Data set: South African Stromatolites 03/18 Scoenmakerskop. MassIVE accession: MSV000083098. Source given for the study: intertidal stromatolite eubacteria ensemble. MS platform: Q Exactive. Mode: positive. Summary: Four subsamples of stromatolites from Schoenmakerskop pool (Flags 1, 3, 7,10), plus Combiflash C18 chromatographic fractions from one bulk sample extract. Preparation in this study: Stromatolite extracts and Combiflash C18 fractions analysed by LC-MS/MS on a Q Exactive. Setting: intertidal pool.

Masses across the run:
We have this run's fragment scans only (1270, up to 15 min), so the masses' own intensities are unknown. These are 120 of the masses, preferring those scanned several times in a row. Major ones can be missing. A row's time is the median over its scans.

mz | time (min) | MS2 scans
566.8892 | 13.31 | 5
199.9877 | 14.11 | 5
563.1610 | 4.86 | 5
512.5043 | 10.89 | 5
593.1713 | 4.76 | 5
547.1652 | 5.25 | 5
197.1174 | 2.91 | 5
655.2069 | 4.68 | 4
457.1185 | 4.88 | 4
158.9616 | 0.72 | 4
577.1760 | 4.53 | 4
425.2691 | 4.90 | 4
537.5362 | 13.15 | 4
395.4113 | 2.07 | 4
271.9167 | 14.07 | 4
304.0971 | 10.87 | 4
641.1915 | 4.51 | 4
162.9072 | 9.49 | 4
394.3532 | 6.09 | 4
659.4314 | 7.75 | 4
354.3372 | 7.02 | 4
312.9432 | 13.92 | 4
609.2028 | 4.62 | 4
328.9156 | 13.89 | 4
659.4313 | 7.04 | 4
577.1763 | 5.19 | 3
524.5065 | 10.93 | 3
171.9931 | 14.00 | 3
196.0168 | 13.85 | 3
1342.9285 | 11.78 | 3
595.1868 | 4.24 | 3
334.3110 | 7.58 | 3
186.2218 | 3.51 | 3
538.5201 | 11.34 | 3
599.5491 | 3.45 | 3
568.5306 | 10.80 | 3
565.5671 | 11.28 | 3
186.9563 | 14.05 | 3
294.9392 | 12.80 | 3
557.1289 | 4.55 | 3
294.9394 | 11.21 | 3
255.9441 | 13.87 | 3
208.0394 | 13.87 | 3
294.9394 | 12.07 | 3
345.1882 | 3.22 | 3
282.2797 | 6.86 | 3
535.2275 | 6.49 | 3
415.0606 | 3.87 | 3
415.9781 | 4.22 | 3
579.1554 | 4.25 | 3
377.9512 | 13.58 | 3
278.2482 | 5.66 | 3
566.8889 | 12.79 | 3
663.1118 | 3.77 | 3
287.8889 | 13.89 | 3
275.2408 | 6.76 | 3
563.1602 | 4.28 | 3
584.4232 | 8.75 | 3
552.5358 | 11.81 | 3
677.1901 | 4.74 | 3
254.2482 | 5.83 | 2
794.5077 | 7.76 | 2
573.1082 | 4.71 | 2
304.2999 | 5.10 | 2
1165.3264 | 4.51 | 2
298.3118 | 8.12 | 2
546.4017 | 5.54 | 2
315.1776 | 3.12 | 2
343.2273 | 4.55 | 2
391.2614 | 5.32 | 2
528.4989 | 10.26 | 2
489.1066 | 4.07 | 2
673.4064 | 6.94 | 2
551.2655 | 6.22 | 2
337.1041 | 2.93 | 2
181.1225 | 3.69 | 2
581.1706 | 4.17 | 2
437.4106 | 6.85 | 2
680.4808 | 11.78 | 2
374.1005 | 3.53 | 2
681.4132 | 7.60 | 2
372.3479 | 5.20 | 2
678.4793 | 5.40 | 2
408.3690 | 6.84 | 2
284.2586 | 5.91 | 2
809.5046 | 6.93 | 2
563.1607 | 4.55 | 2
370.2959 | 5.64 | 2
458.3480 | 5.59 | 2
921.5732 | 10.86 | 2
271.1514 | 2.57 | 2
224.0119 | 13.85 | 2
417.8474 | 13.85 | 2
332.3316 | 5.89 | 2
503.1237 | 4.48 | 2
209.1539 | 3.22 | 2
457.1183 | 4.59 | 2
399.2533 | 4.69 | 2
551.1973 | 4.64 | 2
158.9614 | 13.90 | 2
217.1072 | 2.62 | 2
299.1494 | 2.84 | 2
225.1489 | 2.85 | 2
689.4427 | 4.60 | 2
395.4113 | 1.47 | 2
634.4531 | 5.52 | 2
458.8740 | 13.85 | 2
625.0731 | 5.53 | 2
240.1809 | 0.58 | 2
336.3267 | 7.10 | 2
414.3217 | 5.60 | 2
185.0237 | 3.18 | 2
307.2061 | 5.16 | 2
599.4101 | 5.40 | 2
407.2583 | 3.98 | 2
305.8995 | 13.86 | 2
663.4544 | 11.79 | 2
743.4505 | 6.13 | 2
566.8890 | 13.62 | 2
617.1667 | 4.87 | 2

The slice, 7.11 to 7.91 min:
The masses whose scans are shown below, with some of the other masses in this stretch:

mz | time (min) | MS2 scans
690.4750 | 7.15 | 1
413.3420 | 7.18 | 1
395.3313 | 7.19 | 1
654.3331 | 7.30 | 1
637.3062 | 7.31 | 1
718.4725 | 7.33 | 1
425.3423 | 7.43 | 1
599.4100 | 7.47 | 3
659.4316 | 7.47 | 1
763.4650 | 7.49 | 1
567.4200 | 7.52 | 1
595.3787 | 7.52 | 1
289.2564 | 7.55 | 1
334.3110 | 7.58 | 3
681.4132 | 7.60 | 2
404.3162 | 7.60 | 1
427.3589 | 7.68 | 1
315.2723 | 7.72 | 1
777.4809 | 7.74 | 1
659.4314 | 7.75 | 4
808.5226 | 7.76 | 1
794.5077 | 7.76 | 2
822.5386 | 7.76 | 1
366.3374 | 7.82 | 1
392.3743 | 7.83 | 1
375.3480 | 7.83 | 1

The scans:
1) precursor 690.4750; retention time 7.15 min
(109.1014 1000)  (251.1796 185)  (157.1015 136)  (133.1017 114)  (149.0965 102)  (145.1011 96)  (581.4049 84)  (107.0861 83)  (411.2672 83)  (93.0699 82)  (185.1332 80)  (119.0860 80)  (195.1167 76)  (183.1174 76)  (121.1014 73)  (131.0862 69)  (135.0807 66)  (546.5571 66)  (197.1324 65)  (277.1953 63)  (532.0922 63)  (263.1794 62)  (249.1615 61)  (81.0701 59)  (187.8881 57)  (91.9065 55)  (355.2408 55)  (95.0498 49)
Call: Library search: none. No formula scored well. Small ions: 157.1015 C12H13+, 149.0965 C10H13O+, 145.1011 C11H13+, 135.0807 C9H11O+, 133.1017 C10H13+, 131.0862 C10H11+, 121.1014 C9H13+, 119.0860 C9H11+, 109.1014 C8H13+, 107.0861 C8H11+, 93.0699 C7H9+, 81.0701 C6H9+.

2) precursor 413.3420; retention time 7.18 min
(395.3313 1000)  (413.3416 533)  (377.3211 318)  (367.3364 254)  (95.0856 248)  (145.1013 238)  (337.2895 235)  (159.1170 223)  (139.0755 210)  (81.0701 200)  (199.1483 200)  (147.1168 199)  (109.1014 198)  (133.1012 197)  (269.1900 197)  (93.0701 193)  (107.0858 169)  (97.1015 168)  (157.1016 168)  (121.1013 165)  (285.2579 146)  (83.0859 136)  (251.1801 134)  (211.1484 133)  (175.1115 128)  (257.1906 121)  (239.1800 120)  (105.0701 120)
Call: The ion is C28H45O2+. Class: Steroids and steroid derivatives.
Structure candidates for C28H44O2 [M+H]+, most likely first: 11% 1alpha-hydroxyvitamin D2, C=C1C(=CC=C2CCCC3(C)C2CCC3C(C)C=CC(C)C(C)C)CC(O)CC1O; 89% something else
Fragment ions: 81.0701 C6H9+; 83.0859 C6H11+; 93.0701 C7H9+; 95.0856 C7H11+; 97.1015 C7H13+; 105.0701 C8H9+; 107.0858 C8H11+; 109.1014 C8H13+; 121.1013 C9H13+; 133.1012 C10H13+; 139.0755 C8H11O2+; 145.1013 C11H13+; 147.1168 C11H15+; 157.1016 C12H13+; 159.1170 C12H15+; 175.1115 C12H15O+; 199.1483 C15H19+; 211.1484 C16H19+; 239.1800 C18H23+; 257.1906 C18H25O+; 269.1900 C19H25O+; 285.2579 C21H33+; 337.2895 C25H37+ loss of C3H8O2; 367.3364 C27H43+ loss of CH2O2; 377.3211 C28H41+ loss of 2 H2O; 395.3313 C28H43O+ loss of H2O; 413.3416 C28H45O2+ (precursor)

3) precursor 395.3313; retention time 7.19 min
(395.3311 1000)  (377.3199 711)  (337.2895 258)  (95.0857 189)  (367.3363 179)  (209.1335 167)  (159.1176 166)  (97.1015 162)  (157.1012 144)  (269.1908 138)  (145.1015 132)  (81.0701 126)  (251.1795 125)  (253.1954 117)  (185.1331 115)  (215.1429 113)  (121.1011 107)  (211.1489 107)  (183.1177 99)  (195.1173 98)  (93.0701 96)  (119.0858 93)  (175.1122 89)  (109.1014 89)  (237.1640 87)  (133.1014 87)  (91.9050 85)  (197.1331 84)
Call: The ion is C28H43O+. Class: Steroids and steroid derivatives.
Fragment ions: 81.0701 C6H9+; 93.0701 C7H9+; 95.0857 C7H11+; 97.1015 C7H13+; 109.1014 C8H13+; 119.0858 C9H11+; 121.1011 C9H13+; 133.1014 C10H13+; 145.1015 C11H13+; 157.1012 C12H13+; 159.1176 C12H15+; 175.1122 C12H15O+; 183.1177 C14H15+; 185.1331 C14H17+; 195.1173 C15H15+; 197.1331 C15H17+; 209.1335 C16H17+; 211.1489 C16H19+; 215.1429 C15H19O+; 237.1640 C18H21+; 251.1795 C19H23+; 253.1954 C19H25+; 269.1908 C19H25O+; 337.2895 C25H37+ loss of C3H6O; 367.3363 C27H43+ loss of CO; 377.3199 C28H41+ loss of H2O; 395.3311 C28H43O+ (precursor)

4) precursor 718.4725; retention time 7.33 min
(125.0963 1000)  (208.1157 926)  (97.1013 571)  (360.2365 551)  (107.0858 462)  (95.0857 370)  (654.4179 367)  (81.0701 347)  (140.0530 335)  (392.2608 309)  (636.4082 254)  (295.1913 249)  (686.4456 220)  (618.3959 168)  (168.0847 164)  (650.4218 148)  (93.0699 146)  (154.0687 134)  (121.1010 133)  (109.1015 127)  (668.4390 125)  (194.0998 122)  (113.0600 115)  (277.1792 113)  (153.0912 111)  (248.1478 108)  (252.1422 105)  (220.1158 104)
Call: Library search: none. No formula scored well. Mass differences fit CH4O to 686.4456. Small ions: 153.0912 C9H13O2+, 125.0963 C8H13O+, 121.1010 C9H13+, 113.0600 C6H9O2+, 109.1015 C8H13+, 107.0858 C8H11+, 97.1013 C7H13+, 95.0857 C7H11+, 93.0699 C7H9+, 81.0701 C6H9+.

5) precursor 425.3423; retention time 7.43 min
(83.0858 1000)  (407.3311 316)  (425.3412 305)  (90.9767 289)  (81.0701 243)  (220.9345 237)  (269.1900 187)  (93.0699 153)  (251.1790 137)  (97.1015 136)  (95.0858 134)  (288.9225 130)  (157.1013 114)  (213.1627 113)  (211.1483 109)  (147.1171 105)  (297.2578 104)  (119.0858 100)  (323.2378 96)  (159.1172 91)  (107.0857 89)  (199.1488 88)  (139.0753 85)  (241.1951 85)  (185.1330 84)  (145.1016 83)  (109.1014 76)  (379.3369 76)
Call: The ion is C29H45O2+.
Fragment ions: 81.0701 C6H9+; 83.0858 C6H11+; 93.0699 C7H9+; 95.0858 C7H11+; 97.1015 C7H13+; 107.0857 C8H11+; 109.1014 C8H13+; 119.0858 C9H11+; 139.0753 C8H11O2+; 145.1016 C11H13+; 147.1171 C11H15+; 157.1013 C12H13+; 159.1172 C12H15+; 185.1330 C14H17+; 199.1488 C15H19+; 211.1483 C16H19+; 241.1951 C18H25+; 251.1790 C19H23+; 269.1900 C19H25O+; 297.2578 C22H33+; 323.2378 C23H31O+; 379.3369 C28H43+ loss of CH2O2; 407.3311 C29H43O+ loss of H2O; 425.3412 C29H45O2+ (precursor)

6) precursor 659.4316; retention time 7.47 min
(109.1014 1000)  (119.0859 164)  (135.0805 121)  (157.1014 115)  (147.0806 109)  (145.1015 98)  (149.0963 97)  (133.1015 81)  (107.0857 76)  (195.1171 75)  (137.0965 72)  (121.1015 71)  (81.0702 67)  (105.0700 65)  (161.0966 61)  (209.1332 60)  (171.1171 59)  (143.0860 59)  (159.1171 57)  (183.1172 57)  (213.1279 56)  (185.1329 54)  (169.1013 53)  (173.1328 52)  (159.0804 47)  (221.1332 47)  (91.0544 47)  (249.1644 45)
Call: Level 2: Fucoxanthin | C42H58O6 | [M+H]+ | CC(=O)OC1CC(C)(C)C(=C=CC(C)=CC=CC(C)=CC=CC=C(C)C=CC=C(C)C(=O)CC23OC2(C)CC(O)CC3(C)C)C(C)(O)C1.
Fragment ions: 81.0702 C6H9+; 105.0700 C8H9+; 107.0857 C8H11+; 109.1014 C8H13+; 119.0859 C9H11+; 121.1015 C9H13+; 133.1015 C10H13+; 135.0805 C9H11O+; 137.0965 C9H13O+; 143.0860 C11H11+; 145.1015 C11H13+; 147.0806 C10H11O+; 149.0963 C10H13O+; 157.1014 C12H13+; 159.0804 C11H11O+; 159.1171 C12H15+; 161.0966 C11H13O+; 169.1013 C13H13+; 171.1171 C13H15+; 173.1328 C13H17+; 183.1172 C14H15+; 185.1329 C14H17+; 195.1171 C15H15+; 209.1332 C16H17+; 213.1279 C15H17O+; 221.1332 C17H17+

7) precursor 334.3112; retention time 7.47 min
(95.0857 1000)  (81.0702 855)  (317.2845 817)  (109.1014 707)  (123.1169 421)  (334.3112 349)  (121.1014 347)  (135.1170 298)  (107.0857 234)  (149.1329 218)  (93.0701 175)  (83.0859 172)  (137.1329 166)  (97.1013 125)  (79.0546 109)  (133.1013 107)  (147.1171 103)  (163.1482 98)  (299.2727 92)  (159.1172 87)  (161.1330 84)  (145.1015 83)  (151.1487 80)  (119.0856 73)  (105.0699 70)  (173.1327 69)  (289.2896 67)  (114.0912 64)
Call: The ion is C22H40NO+.
Fragment ions: 79.0546 C6H7+; 81.0702 C6H9+; 83.0859 C6H11+; 93.0701 C7H9+; 95.0857 C7H11+; 97.1013 C7H13+; 105.0699 C8H9+; 107.0857 C8H11+; 109.1014 C8H13+; 114.0912 C6H12NO+; 119.0856 C9H11+; 121.1014 C9H13+; 123.1169 C9H15+; 133.1013 C10H13+; 135.1170 C10H15+; 137.1329 C10H17+; 145.1015 C11H13+; 147.1171 C11H15+; 149.1329 C11H17+; 151.1487 C11H19+; 159.1172 C12H15+; 161.1330 C12H17+; 163.1482 C12H19+; 173.1327 C13H17+; 289.2896 C21H37+ loss of CH3NO; 299.2727 C22H35+ loss of H2O + NH3; 317.2845 C22H37O+ loss of NH3; 334.3112 C22H40NO+ (precursor)

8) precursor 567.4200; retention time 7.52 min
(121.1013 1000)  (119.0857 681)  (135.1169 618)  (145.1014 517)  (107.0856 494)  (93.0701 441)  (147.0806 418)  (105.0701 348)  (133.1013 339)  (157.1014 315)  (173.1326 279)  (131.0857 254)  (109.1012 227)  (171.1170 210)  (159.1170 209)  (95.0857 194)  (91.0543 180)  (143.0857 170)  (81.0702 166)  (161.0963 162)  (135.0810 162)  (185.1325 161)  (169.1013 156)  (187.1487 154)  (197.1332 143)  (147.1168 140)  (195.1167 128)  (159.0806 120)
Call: Likely formula C40H54O2 ([M+H]+, ion C40H55O2+). Class: Prenol lipids.
Fragment ions: 81.0702 C6H9+; 91.0543 C7H7+; 93.0701 C7H9+; 95.0857 C7H11+; 105.0701 C8H9+; 107.0856 C8H11+; 109.1012 C8H13+; 119.0857 C9H11+; 121.1013 C9H13+; 131.0857 C10H11+; 133.1013 C10H13+; 135.0810 C9H11O+; 135.1169 C10H15+; 143.0857 C11H11+; 145.1014 C11H13+; 147.0806 C10H11O+; 147.1168 C11H15+; 157.1014 C12H13+; 159.0806 C11H11O+; 159.1170 C12H15+; 161.0963 C11H13O+; 169.1013 C13H13+; 171.1170 C13H15+; 173.1326 C13H17+; 185.1325 C14H17+; 187.1487 C14H19+; 195.1167 C15H15+; 197.1332 C15H17+

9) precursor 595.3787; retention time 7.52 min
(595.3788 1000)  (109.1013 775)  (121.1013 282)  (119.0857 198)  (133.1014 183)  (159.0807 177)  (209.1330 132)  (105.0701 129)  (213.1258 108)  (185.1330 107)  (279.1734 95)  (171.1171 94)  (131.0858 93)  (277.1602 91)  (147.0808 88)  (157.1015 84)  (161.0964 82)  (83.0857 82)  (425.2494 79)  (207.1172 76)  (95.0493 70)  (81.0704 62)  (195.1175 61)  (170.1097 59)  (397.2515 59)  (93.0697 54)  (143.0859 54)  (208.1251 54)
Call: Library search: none. No formula scored well. Small ions: 171.1171 C13H15+, 157.1015 C12H13+, 143.0859 C11H11+, 133.1014 C10H13+, 131.0858 C10H11+, 121.1013 C9H13+, 119.0857 C9H11+, 109.1013 C8H13+, 105.0701 C8H9+, 95.0493 C6H7O+, 93.0697 C7H9+, 83.0857 C6H11+, 81.0704 C6H9+.

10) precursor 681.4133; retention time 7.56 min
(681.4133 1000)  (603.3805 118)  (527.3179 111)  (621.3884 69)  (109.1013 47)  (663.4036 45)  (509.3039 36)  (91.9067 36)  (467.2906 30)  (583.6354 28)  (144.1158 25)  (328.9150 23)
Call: Likely formula C42H58O6 ([M+Na]+, ion C42H58NaO6+).
Fragment ions: 109.1013 C8H13+; 509.3039 C33H42NaO3+; 527.3179 C35H43O4+; 603.3805 C40H52NaO3+ loss of C2H6O3; 663.4036 C42H56NaO5+ loss of H2O; 681.4133 C42H58NaO6+ (precursor)

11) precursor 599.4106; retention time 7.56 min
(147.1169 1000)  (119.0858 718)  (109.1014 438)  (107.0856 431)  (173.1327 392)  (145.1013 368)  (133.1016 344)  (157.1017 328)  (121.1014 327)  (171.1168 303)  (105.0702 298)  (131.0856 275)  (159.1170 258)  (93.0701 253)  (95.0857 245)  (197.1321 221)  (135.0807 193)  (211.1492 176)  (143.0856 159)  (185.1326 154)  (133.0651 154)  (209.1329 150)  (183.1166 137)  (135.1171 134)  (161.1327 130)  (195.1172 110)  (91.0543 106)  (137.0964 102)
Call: Level 3: related to the [M+H]+ ion of Astaxanthin, CC(C=CC=C(C)C=CC1C(C)C(=O)C(=O)CC1(C)C)=CC=CC=C(C)C=CC=C(C)C=CC1C(C)C(=O)C(=O)CC1(C)C, with +H2 (+2.0157 Da). (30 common, 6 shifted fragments) Likely C40H54O4, observed as [M+H]+. Reads as two more hydrogens (a reduced form). Treat the relationship as a lead only.
Fragment ions: 93.0701 C7H9+; 95.0857 C7H11+; 105.0702 C8H9+; 107.0856 C8H11+; 109.1014 C8H13+; 119.0858 C9H11+; 121.1014 C9H13+; 131.0856 C10H11+; 133.0651 C9H9O+; 133.1016 C10H13+; 135.0807 C9H11O+; 135.1171 C10H15+; 137.0964 C9H13O+; 143.0856 C11H11+; 145.1013 C11H13+; 147.1169 C11H15+; 157.1017 C12H13+; 159.1170 C12H15+; 161.1327 C12H17+; 171.1168 C13H15+; 173.1327 C13H17+; 183.1166 C14H15+; 185.1326 C14H17+; 195.1172 C15H15+; 197.1321 C15H17+; 209.1329 C16H17+; 211.1492 C16H19+

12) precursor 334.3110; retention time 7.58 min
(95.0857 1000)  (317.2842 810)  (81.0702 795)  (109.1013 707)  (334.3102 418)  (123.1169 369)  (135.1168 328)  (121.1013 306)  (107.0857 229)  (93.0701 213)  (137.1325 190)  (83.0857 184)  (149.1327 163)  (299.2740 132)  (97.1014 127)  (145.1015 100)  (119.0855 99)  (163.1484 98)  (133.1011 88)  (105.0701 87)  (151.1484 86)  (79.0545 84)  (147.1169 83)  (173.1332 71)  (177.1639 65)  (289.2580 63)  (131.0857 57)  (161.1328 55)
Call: The ion is C22H40NO+.
Fragment ions: 79.0545 C6H7+; 81.0702 C6H9+; 83.0857 C6H11+; 93.0701 C7H9+; 95.0857 C7H11+; 97.1014 C7H13+; 105.0701 C8H9+; 107.0857 C8H11+; 109.1013 C8H13+; 119.0855 C9H11+; 121.1013 C9H13+; 123.1169 C9H15+; 131.0857 C10H11+; 133.1011 C10H13+; 135.1168 C10H15+; 137.1325 C10H17+; 145.1015 C11H13+; 147.1169 C11H15+; 149.1327 C11H17+; 151.1484 C11H19+; 161.1328 C12H17+; 163.1484 C12H19+; 173.1332 C13H17+; 177.1639 C13H21+; 299.2740 C22H35+ loss of H2O + NH3; 317.2842 C22H37O+ loss of NH3; 334.3102 C22H40NO+ (precursor)

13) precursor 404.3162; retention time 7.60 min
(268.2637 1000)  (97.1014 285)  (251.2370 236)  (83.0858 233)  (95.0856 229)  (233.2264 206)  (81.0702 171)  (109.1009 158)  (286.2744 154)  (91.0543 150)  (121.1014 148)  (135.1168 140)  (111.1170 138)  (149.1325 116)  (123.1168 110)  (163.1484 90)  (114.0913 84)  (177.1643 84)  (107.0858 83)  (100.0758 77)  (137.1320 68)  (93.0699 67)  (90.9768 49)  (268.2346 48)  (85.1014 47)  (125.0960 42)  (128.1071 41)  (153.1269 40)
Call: Likely formula C25H41NO3 ([M+H]+, ion C25H42NO3+).
Fragment ions: 81.0702 C6H9+; 83.0858 C6H11+; 85.1014 C6H13+; 91.0543 C7H7+; 93.0699 C7H9+; 95.0856 C7H11+; 97.1014 C7H13+; 100.0758 C5H10NO+; 107.0858 C8H11+; 109.1009 C8H13+; 111.1170 C8H15+; 114.0913 C6H12NO+; 121.1014 C9H13+; 123.1168 C9H15+; 125.0960 C8H13O+; 128.1071 C7H14NO+; 135.1168 C10H15+; 137.1320 C10H17+; 149.1325 C11H17+; 153.1269 C10H17O+; 163.1484 C12H19+; 177.1643 C13H21+; 233.2264 C17H29+; 251.2370 C17H31O+; 268.2637 C17H34NO+; 286.2744 C17H36NO2+

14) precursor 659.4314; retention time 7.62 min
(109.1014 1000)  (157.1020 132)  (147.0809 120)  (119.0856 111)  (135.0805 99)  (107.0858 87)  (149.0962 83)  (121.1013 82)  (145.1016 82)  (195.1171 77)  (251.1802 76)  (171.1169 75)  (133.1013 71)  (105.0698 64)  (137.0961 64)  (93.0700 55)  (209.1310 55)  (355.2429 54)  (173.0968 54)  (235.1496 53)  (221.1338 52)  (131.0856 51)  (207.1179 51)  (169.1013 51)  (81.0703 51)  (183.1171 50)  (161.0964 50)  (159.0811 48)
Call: Level 2: Fucoxanthin | C42H58O6 | [M+H]+ | CC(=O)OC1CC(C)(C)C(=C=CC(C)=CC=CC(C)=CC=CC=C(C)C=CC=C(C)C(=O)CC23OC2(C)CC(O)CC3(C)C)C(C)(O)C1.
Fragment ions: 81.0703 C6H9+; 93.0700 C7H9+; 105.0698 C8H9+; 107.0858 C8H11+; 109.1014 C8H13+; 119.0856 C9H11+; 121.1013 C9H13+; 131.0856 C10H11+; 133.1013 C10H13+; 135.0805 C9H11O+; 137.0961 C9H13O+; 145.1016 C11H13+; 147.0809 C10H11O+; 149.0962 C10H13O+; 157.1020 C12H13+; 159.0811 C11H11O+; 161.0964 C11H13O+; 169.1013 C13H13+; 171.1169 C13H15+; 173.0968 C12H13O+; 183.1171 C14H15+; 195.1171 C15H15+; 207.1179 C16H15+; 251.1802 C19H23+; 355.2429 C27H31+

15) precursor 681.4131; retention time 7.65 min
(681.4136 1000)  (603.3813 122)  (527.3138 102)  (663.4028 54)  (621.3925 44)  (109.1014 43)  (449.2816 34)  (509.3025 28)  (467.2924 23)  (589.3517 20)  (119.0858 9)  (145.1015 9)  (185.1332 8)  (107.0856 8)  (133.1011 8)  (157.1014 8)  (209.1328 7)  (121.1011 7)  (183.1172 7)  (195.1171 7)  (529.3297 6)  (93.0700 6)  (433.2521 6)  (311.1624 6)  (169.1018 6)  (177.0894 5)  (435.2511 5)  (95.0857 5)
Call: Likely formula C42H58O6 ([M+Na]+, ion C42H58NaO6+). Class: Prenol lipids.
Fragment ions: 93.0700 C7H9+; 95.0857 C7H11+; 107.0856 C8H11+; 109.1014 C8H13+; 119.0858 C9H11+; 121.1011 C9H13+; 133.1011 C10H13+; 145.1015 C11H13+; 157.1014 C12H13+; 169.1018 C13H13+; 177.0894 C9H14NaO2+; 183.1172 C14H15+; 185.1332 C14H17+; 195.1171 C15H15+; 209.1328 C16H17+; 311.1624 C18H24NaO3+; 433.2521 C30H34NaO+; 435.2511 C26H36NaO4+; 449.2816 C31H38NaO+; 467.2924 C31H40NaO2+; 509.3025 C33H42NaO3+; 527.3138 C33H44NaO4+; 529.3297 C33H46NaO4+; 603.3813 C40H52NaO3+ loss of C2H6O3; 621.3925 C40H54NaO4+ loss of C2H4O2; 663.4028 C42H56NaO5+ loss of H2O; 681.4136 C42H58NaO6+ (precursor)

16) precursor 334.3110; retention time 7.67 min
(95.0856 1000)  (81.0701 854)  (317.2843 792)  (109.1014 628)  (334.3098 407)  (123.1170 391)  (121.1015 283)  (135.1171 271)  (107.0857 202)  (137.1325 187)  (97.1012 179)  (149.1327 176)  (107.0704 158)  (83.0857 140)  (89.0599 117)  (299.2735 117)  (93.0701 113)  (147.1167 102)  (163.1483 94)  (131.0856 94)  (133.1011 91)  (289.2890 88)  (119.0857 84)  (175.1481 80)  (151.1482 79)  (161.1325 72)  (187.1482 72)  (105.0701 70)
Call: The ion is C22H40NO+.
Fragment ions: 81.0701 C6H9+; 83.0857 C6H11+; 93.0701 C7H9+; 95.0856 C7H11+; 97.1012 C7H13+; 105.0701 C8H9+; 107.0857 C8H11+; 109.1014 C8H13+; 119.0857 C9H11+; 121.1015 C9H13+; 123.1170 C9H15+; 131.0856 C10H11+; 133.1011 C10H13+; 135.1171 C10H15+; 137.1325 C10H17+; 147.1167 C11H15+; 149.1327 C11H17+; 151.1482 C11H19+; 161.1325 C12H17+; 163.1483 C12H19+; 175.1481 C13H19+; 289.2890 C21H37+ loss of CH3NO; 299.2735 C22H35+ loss of H2O + NH3; 317.2843 C22H37O+ loss of NH3; 334.3098 C22H40NO+ (precursor)

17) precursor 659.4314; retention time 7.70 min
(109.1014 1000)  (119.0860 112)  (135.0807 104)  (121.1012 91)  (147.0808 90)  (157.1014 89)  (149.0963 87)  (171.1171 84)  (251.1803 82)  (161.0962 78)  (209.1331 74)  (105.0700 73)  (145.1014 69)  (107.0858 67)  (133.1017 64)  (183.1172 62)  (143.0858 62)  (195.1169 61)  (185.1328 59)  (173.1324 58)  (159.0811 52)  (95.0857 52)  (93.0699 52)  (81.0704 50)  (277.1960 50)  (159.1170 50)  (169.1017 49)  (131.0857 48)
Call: Level 2: Fucoxanthin | C42H58O6 | [M+H]+ | CC(=O)OC1CC(C)(C)C(=C=CC(C)=CC=CC(C)=CC=CC=C(C)C=CC=C(C)C(=O)CC23OC2(C)CC(O)CC3(C)C)C(C)(O)C1. Class: Prenol lipids.
Fragment ions: 81.0704 C6H9+; 93.0699 C7H9+; 95.0857 C7H11+; 105.0700 C8H9+; 107.0858 C8H11+; 109.1014 C8H13+; 119.0860 C9H11+; 121.1012 C9H13+; 131.0857 C10H11+; 133.1017 C10H13+; 135.0807 C9H11O+; 143.0858 C11H11+; 145.1014 C11H13+; 147.0808 C10H11O+; 149.0963 C10H13O+; 157.1014 C12H13+; 159.0811 C11H11O+; 159.1170 C12H15+; 161.0962 C11H13O+; 169.1017 C13H13+; 171.1171 C13H15+; 173.1324 C13H17+; 183.1172 C14H15+; 185.1328 C14H17+; 195.1169 C15H15+; 209.1331 C16H17+; 251.1803 C19H23+; 277.1960 C21H25+

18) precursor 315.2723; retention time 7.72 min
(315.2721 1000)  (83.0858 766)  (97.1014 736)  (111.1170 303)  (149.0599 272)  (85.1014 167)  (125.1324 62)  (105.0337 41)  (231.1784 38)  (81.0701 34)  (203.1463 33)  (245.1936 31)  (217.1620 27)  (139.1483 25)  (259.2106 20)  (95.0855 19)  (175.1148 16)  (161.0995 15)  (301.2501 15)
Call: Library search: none. Formula candidates: C19H39OS+, score 0.58. If right, neutral C19H38OS, [M+H]+. Under C19H39OS+: fragments: 245.1936 C14H29OS+, 231.1784 C13H27OS+, 203.1463 C11H23OS+, 125.1324 C9H17+, 111.1170 C8H15+, 97.1014 C7H13+, 85.1014 C6H13+, 83.0858 C6H11+, 81.0701 C6H9+.

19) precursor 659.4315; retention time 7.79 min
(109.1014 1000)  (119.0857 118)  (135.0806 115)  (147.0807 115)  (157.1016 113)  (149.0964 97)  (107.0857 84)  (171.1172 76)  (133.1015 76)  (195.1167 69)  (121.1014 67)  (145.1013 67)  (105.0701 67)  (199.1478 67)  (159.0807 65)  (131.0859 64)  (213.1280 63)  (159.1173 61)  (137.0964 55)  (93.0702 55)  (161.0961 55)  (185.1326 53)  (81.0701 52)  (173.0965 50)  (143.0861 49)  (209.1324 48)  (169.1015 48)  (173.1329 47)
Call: Fucoxanthin, C42H58O6, [M+H]+, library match (level 2). SMILES CC(=O)OC1CC(C)(C)C(=C=CC(C)=CC=CC(C)=CC=CC=C(C)C=CC=C(C)C(=O)CC23OC2(C)CC(O)CC3(C)C)C(C)(O)C1. Belongs to Lipids and lipid-like molecules > Prenol lipids.
Fragment ions: 81.0701 C6H9+; 93.0702 C7H9+; 105.0701 C8H9+; 107.0857 C8H11+; 109.1014 C8H13+; 119.0857 C9H11+; 121.1014 C9H13+; 131.0859 C10H11+; 133.1015 C10H13+; 135.0806 C9H11O+; 137.0964 C9H13O+; 143.0861 C11H11+; 145.1013 C11H13+; 147.0807 C10H11O+; 149.0964 C10H13O+; 157.1016 C12H13+; 159.0807 C11H11O+; 159.1173 C12H15+; 161.0961 C11H13O+; 169.1015 C13H13+; 171.1172 C13H15+; 173.0965 C12H13O+; 173.1329 C13H17+; 185.1326 C14H17+; 195.1167 C15H15+; 199.1478 C15H19+; 209.1324 C16H17+; 213.1280 C15H17O+

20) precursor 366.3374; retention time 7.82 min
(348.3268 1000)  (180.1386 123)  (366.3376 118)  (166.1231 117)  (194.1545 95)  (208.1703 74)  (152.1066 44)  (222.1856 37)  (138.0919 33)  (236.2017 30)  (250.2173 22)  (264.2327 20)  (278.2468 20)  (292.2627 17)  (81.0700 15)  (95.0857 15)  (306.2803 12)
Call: Likely formula C23H43NO2 ([M+H]+, ion C23H44NO2+).
Fragment ions: 152.1066 C9H14NO+; 166.1231 C10H16NO+; 180.1386 C11H18NO+; 194.1545 C12H20NO+; 208.1703 C13H22NO+; 348.3268 C23H42NO+ loss of H2O; 366.3376 C23H44NO2+ (precursor)

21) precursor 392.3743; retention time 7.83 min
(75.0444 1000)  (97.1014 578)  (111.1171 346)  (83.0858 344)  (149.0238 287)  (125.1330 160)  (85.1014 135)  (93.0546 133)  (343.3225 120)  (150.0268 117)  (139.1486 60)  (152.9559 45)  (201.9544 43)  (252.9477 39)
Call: Ion formula probably C22H50NO4+. This ion alone may not settle the call.
Fragment ions: 75.0444 C3H7O2+; 83.0858 C6H11+; 85.1014 C6H13+; 93.0546 C3H9O3+; 97.1014 C7H13+; 111.1171 C8H15+; 125.1330 C9H17+; 139.1486 C10H19+

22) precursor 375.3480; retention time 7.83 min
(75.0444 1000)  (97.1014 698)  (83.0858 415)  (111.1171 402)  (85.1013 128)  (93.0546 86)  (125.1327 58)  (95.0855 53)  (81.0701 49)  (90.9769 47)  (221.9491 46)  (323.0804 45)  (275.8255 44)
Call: Likely formula C22H46O4 ([M+H]+, ion C22H47O4+).
Structure candidates for C22H46O4 [M+H]+, most likely first: 14% 1-o-(2r-hydroxy-nonadecyl)-glycerol, CCCCCCCCCCCCCCCCCC(O)COCC(O)CO; 86% something else
Fragment ions: 75.0444 C3H7O2+; 81.0701 C6H9+; 83.0858 C6H11+; 85.1013 C6H13+; 93.0546 C3H9O3+; 95.0855 C7H11+; 97.1014 C7H13+; 111.1171 C8H15+; 125.1327 C9H17+

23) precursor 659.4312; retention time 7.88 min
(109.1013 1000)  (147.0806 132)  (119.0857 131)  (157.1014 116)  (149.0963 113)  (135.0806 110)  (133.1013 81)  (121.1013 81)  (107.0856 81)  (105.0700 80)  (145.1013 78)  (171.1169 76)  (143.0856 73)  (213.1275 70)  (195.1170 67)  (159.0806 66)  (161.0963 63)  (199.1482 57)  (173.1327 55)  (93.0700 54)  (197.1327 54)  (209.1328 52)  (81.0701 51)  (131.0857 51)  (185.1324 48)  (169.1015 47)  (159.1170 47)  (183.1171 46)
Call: C42H58O6, seen as [M+H]+. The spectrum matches Fucoxanthin, CC(=O)OC1CC(C)(C)C(=C=CC(C)=CC=CC(C)=CC=CC=C(C)C=CC=C(C)C(=O)CC23OC2(C)CC(O)CC3(C)C)C(C)(O)C1 (MSI level 2).
Fragment ions: 81.0701 C6H9+; 93.0700 C7H9+; 105.0700 C8H9+; 107.0856 C8H11+; 109.1013 C8H13+; 119.0857 C9H11+; 121.1013 C9H13+; 131.0857 C10H11+; 133.1013 C10H13+; 135.0806 C9H11O+; 143.0856 C11H11+; 145.1013 C11H13+; 147.0806 C10H11O+; 149.0963 C10H13O+; 157.1014 C12H13+; 159.0806 C11H11O+; 159.1170 C12H15+; 161.0963 C11H13O+; 169.1015 C13H13+; 171.1169 C13H15+; 173.1327 C13H17+; 183.1171 C14H15+; 185.1324 C14H17+; 195.1170 C15H15+; 197.1327 C15H17+; 199.1482 C15H19+; 209.1328 C16H17+; 213.1275 C15H17O+

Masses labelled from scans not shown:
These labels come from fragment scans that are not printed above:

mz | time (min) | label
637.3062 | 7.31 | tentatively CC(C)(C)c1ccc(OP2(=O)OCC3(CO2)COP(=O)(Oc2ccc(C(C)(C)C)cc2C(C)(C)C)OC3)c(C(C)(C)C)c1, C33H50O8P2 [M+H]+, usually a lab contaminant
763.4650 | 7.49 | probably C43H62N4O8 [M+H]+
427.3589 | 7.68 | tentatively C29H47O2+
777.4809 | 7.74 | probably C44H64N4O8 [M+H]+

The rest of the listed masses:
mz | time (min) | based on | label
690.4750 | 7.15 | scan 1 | unknown
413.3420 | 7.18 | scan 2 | C28H45O2+
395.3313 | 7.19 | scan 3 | C28H43O+
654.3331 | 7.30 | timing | probably [M+NH4]+ of the molecule that gives 637.3062 (C33H50O8P2), usually a lab contaminant
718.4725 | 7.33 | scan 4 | unknown
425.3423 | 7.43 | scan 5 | C29H45O2+
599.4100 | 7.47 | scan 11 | probably C40H54O4 [M+H]+
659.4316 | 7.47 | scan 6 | putatively Fucoxanthin, C42H58O6 [M+H]+
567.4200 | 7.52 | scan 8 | probably C40H54O2 [M+H]+
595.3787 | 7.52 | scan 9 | unknown
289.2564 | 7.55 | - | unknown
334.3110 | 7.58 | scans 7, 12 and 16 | C22H40NO+
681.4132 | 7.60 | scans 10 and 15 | probably C42H58O6 [M+Na]+
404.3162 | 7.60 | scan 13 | probably C25H41NO3 [M+H]+
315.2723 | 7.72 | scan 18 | unknown
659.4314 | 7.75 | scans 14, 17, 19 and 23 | putatively Fucoxanthin, C42H58O6 [M+H]+
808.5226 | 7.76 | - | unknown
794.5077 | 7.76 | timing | probably [M+NH4]+ of the molecule that gives 777.4809 (C44H64N4O8)
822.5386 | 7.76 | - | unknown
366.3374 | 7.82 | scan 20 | probably C23H43NO2 [M+H]+
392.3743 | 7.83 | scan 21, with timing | probably [M+NH4]+ of the molecule that gives 375.3480 (C22H46O4)
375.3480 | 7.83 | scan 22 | probably C22H46O4 [M+H]+

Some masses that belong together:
- At 7.31 min, 2 masses probably come from one molecule, tentatively CC(C)(C)c1ccc(OP2(=O)OCC3(CO2)COP(=O)(Oc2ccc(C(C)(C)C)cc2C(C)(C)C)OC3)c(C(C)(C)C)c1 (C33H50O8P2), usually a lab contaminant: 637.3062 [M+H]+ and 654.3331 [M+NH4]+.
- At 7.74 min, 2 masses probably come from one molecule, C44H64N4O8: 777.4809 [M+H]+ and 794.5077 [M+NH4]+.
- At 7.83 min, 2 masses probably come from one molecule, C22H46O4: 375.3480 [M+H]+ and 392.3743 [M+NH4]+.